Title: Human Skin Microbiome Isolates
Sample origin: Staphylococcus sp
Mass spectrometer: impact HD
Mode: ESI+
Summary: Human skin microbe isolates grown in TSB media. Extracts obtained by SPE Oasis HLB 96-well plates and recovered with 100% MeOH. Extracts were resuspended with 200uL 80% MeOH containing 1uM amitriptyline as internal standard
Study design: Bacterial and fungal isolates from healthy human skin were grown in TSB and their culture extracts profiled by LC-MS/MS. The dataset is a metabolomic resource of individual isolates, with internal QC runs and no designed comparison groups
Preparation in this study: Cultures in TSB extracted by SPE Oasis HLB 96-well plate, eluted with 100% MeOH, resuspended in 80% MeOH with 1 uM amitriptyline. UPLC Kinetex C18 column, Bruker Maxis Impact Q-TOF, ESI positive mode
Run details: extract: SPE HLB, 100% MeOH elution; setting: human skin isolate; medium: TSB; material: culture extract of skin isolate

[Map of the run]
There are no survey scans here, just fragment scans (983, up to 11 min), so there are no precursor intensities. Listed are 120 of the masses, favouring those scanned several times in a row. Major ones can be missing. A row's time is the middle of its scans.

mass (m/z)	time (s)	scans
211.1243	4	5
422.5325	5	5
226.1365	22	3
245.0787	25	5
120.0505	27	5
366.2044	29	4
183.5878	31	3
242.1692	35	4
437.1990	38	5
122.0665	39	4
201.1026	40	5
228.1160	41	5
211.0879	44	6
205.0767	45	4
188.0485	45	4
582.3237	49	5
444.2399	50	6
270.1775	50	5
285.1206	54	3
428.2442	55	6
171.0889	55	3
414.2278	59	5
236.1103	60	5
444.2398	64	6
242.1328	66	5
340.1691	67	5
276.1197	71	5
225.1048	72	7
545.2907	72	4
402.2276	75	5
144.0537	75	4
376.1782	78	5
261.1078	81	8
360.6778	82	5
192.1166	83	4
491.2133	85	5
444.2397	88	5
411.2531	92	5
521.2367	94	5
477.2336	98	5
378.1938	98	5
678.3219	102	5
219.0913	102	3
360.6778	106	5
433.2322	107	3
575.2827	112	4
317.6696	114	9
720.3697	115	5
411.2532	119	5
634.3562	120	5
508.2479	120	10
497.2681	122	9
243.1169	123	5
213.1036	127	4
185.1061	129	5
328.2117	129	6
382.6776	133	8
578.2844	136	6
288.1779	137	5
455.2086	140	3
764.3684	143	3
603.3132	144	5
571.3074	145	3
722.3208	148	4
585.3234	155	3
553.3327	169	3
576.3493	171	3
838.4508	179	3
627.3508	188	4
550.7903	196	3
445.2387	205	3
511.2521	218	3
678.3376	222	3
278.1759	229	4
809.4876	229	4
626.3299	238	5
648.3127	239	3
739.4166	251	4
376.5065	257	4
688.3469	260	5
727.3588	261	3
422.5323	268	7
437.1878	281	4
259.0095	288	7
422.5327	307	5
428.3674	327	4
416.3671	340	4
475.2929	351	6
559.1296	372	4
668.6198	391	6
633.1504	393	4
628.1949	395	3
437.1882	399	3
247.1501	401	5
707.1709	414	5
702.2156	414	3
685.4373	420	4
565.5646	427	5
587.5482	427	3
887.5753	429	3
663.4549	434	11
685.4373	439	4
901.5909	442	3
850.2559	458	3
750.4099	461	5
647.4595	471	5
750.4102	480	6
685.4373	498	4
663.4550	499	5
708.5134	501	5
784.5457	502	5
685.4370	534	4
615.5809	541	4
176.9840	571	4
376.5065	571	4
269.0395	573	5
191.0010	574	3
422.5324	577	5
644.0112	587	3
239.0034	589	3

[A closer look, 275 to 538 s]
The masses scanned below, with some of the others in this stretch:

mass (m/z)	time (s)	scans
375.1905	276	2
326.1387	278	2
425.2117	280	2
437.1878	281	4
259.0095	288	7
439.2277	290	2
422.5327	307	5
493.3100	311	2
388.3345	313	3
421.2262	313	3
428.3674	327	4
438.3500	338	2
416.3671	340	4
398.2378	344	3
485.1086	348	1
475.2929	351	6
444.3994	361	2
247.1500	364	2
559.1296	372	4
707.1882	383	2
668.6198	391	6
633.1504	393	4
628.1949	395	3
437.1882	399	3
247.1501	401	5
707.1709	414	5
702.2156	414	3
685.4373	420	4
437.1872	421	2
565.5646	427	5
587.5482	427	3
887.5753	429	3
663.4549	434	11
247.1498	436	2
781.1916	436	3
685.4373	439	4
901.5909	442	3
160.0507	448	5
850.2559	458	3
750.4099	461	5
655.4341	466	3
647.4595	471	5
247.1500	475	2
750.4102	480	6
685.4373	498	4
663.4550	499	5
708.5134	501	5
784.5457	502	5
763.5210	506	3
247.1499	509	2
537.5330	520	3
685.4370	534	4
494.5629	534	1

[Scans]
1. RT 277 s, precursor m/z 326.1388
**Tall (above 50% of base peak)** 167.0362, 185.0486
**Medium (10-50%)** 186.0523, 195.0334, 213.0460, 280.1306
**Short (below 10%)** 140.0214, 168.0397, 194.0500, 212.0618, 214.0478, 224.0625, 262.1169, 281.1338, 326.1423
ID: Ion C19H20NO4+, likely [M+H]+ of C19H19NO4; structure open.

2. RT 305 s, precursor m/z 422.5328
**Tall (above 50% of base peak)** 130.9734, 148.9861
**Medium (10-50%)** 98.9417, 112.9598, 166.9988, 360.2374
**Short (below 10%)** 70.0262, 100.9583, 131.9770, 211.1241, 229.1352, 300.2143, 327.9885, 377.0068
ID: Reads as inorganic or metal-containing ion.

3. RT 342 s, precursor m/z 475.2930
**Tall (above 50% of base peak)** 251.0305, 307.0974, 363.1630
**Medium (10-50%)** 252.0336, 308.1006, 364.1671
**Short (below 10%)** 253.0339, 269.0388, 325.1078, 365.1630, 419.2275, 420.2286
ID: Best ion formula, uncertain: C26H35N8O+. This ion alone may not settle the call. Some main peaks are unassigned, so the spectrum may be mixed.

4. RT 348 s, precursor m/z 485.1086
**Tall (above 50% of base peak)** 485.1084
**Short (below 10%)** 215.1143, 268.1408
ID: Reads as siloxane background ion. This scan alone may not settle the call.

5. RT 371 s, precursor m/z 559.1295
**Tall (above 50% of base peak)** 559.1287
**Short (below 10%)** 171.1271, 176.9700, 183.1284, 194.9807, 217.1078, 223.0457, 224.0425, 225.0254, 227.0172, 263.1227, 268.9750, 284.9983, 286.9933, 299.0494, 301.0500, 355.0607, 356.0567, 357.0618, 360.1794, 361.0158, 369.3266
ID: Best ion formula, uncertain: C26H25ClN6NaO3S+. This scan alone may not settle the call.
Candidates for C26H25ClN6O3S [M+Na]+, with the chance of each:
- N#CCCN(C1CCCC1)S(=O)(=O)c1ccc(Nc2ncc3c(n2)-c2ccc(Cl)cc2NC(=O)C3)cc1, p=8%
- [C-]#[N+]CCN(C1CCCC1)S(=O)(=O)c1ccc(Nc2ncc3c(n2)-c2ccc(Cl)cc2NC(=O)C3)cc1, p=3%
- something else, p=89%
Annotated peaks:
- 224.0425: C10H7N3NaO2+
- 357.0618: C17H11ClN6Na+
- 361.0158: C15H10ClN4O3S+
- 559.1287: C26H25ClN6NaO3S+ (precursor)

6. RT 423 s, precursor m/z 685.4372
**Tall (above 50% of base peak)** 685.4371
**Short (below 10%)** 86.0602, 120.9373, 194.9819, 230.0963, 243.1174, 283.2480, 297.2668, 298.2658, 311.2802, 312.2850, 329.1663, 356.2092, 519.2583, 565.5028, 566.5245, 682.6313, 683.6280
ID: Best ion formula, uncertain: C37H67O7P2+. This scan alone may not settle the call.

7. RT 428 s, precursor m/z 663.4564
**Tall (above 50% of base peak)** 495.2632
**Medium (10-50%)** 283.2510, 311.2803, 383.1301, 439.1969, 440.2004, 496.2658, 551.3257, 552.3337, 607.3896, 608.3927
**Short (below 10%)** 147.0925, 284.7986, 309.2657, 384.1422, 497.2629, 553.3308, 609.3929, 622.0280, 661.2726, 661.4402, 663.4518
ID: The ion is C42H64O4P+. This scan alone may not settle the call.

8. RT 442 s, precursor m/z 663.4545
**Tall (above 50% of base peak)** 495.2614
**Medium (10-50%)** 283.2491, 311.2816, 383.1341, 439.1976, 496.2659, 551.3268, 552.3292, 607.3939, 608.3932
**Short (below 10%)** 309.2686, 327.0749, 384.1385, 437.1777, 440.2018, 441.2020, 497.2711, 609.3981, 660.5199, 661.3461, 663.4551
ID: The ion is C42H64O4P+. This scan alone may not settle the call.

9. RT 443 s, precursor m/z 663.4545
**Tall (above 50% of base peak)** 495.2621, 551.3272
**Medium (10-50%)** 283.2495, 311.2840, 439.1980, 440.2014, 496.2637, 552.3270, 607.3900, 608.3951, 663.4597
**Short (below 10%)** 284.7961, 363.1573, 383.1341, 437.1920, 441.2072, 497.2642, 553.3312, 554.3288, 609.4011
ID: The ion is C42H64O4P+. This scan alone may not settle the call.

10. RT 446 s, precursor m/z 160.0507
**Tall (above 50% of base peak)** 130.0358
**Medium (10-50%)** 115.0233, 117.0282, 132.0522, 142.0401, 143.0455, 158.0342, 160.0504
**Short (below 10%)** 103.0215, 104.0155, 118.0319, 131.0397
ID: Precursor loses H2O to 142.0401.

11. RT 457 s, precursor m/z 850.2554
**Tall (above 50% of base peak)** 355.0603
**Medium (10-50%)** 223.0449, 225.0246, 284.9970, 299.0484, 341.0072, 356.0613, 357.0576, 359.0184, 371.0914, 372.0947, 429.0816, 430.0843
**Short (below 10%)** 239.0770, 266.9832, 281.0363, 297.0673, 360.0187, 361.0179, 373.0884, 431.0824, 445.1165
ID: Best ion formula, uncertain: C42H44NO18+. This ion alone may not settle the call.
Annotated peaks:
- 223.0449: C7H11O8+
- 225.0246: C6H9O9+
- 239.0770: C8H15O8+
- 284.9970: C6H7NO12+•
- 360.0187: C12H10NO12+
- 361.0179: C16H9O10+
- 371.0914: C23H15O5+
- 429.0816: C21H17O10+
- 431.0824: C17H19O13+
- 445.1165: C25H19NO7+•

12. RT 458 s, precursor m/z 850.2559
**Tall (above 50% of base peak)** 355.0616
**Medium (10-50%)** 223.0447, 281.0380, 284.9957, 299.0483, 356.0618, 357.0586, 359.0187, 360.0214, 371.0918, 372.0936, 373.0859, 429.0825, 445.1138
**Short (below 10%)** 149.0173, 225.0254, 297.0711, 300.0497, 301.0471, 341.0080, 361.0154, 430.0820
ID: Best ion formula, uncertain: C42H44NO18+. This ion alone may not settle the call.
Annotated peaks:
- 223.0447: C7H11O8+
- 284.9957: C6H7NO12+•
- 356.0618: C14H14NO10+
- 371.0918: C23H15O5+
- 429.0825: C21H17O10+
- 430.0820: C13H20NO15+
- 445.1138: C22H21O10+

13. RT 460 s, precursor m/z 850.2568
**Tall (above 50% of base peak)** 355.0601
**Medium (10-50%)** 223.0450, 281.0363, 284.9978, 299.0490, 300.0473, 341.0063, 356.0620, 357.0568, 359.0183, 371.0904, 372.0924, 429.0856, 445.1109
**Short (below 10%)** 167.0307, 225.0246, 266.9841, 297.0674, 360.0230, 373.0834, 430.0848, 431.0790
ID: Best ion formula, uncertain: C42H44NO18+. This ion alone may not settle the call.
Annotated peaks:
- 223.0450: C7H11O8+
- 225.0246: C6H9O9+
- 300.0473: C12H12O9+•
- 371.0904: C23H15O5+
- 429.0856: C24H15NO7+•

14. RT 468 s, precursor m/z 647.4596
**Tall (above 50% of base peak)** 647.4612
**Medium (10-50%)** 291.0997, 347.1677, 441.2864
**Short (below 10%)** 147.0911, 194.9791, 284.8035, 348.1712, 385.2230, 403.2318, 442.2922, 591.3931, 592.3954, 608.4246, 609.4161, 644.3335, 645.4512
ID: The ion is C42H64O3P+. This scan alone may not settle the call.

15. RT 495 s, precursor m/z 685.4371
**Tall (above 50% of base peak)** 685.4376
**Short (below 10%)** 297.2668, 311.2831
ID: [M+Na]+ of C42H63O4P; best candidate, uncertain: Tris(2,4-di-tert-butylphenyl)phosphate, CC(C)(C)c1ccc(OP(=O)(Oc2ccc(C(C)(C)C)cc2C(C)(C)C)Oc2ccc(C(C)(C)C)cc2C(C)(C)C)c(C(C)(C)C)c1. Class: Organic phosphoric acids and derivatives. This ion alone may not settle the call.

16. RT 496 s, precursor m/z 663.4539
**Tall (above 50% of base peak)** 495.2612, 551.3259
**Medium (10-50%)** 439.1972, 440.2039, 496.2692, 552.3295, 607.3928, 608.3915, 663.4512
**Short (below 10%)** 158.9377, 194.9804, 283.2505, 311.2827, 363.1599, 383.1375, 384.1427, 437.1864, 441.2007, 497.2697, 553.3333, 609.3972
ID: Elutes with scan 15, and the two masses fit one molecule, C42H63O4P, as [M+Na]+ there and [M+H]+ here. The ion is then C42H64O4P+.

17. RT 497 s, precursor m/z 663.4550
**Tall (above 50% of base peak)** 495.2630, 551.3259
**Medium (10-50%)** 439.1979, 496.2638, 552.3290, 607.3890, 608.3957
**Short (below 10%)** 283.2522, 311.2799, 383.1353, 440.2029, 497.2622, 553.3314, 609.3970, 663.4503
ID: Elutes with scan 15, and the two masses fit one molecule, C42H63O4P, as [M+Na]+ there and [M+H]+ here. The ion is then C42H64O4P+.

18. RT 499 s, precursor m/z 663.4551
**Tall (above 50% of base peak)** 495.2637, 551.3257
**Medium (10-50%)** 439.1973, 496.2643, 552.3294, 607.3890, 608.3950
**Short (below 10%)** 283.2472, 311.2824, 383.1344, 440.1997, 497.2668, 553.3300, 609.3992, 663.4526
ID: Comes out with scan 15, and the two masses fit one molecule, C42H63O4P, as [M+Na]+ there and [M+H]+ here. So this ion is probably C42H64O4P+.

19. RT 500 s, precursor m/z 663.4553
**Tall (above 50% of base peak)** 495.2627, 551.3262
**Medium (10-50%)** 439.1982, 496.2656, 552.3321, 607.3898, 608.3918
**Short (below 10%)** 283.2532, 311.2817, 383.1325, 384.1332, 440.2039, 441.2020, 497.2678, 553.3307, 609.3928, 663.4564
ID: Appears at about the same time as scan 15, and the two masses fit one molecule, C42H63O4P, as [M+Na]+ there and [M+H]+ here. That would make the ion C42H64O4P+.

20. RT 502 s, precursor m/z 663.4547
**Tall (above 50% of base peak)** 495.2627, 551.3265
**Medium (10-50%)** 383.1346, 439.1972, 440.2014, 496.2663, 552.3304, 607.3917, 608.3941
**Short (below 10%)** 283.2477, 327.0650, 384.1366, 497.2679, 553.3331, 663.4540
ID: Elutes with scan 15, and together they fit one molecule, C42H63O4P, as [M+Na]+ there and [M+H]+ here. So this ion is probably C42H64O4P+.

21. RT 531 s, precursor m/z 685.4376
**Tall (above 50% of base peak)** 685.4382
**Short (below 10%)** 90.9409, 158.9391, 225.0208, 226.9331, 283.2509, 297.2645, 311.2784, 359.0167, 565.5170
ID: The ion is C42H63NaO4P+. This ion alone may not settle the call.

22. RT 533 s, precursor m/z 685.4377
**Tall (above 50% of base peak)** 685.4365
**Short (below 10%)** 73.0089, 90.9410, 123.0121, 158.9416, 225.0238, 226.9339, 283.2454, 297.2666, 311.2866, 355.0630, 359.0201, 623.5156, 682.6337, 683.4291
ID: The ion is C42H63NaO4P+. This ion alone may not settle the call.

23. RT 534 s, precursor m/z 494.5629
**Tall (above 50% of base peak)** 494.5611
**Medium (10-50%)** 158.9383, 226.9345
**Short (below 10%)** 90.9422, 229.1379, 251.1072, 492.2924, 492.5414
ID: Reads as inorganic or metal-containing ion.

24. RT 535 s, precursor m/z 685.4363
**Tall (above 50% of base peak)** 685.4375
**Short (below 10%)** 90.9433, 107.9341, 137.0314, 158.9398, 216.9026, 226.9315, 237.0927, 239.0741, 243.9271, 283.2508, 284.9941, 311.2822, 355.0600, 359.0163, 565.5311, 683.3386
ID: The ion is C42H63NaO4P+. This ion alone may not settle the call.

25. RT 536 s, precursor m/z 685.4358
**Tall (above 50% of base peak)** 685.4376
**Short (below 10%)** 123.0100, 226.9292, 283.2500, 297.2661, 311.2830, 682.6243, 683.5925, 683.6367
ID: Best ion formula, uncertain: C42H63NaO4P+. This ion alone may not settle the call.

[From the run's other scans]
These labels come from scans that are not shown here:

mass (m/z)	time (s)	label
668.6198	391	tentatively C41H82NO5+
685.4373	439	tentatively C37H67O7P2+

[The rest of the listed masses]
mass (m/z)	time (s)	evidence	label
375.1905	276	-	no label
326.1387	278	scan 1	probably C19H19NO4 [M+H]+
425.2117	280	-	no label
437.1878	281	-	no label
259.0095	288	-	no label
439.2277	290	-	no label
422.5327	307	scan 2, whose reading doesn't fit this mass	no label
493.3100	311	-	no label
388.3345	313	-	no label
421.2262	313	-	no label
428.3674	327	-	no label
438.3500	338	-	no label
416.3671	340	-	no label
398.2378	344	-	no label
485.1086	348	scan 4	probably a siloxane background ion
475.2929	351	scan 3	tentatively C26H35N8O+ (the spectrum may be mixed)
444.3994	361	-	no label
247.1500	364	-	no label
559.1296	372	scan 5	tentatively C26H25ClN6NaO3S+
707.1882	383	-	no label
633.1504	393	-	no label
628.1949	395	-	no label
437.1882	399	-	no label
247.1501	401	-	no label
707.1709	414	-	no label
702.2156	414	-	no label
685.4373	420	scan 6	tentatively C37H67O7P2+
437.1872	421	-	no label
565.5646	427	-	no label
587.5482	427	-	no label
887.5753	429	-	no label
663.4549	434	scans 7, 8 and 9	probably C42H64O4P+
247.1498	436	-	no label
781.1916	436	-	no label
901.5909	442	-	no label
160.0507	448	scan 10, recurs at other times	no label (perhaps background, or a peak's tail)
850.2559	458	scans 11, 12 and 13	tentatively C42H44NO18+
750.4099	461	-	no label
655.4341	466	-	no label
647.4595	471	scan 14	probably C42H64O3P+
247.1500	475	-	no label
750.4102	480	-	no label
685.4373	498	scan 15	tentatively Tris(2,4-di-tert-butylphenyl)phosphate, C42H63O4P [M+Na]+, usually a lab contaminant
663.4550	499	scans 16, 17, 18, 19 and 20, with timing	probably [M+H]+ of the molecule that gives 685.4373 (tentatively Tris(2,4-di-tert-butylphenyl)phosphate), usually a lab contaminant
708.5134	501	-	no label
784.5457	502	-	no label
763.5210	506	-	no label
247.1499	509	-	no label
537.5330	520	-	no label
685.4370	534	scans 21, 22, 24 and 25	probably C42H63NaO4P+
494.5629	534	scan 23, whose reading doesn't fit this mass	no label

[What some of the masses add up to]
- At 498 s, 2 masses probably come from one molecule, tentatively Tris(2,4-di-tert-butylphenyl)phosphate (C42H63O4P), usually a lab contaminant: 685.4373 [M+Na]+ and 663.4550 [M+H]+.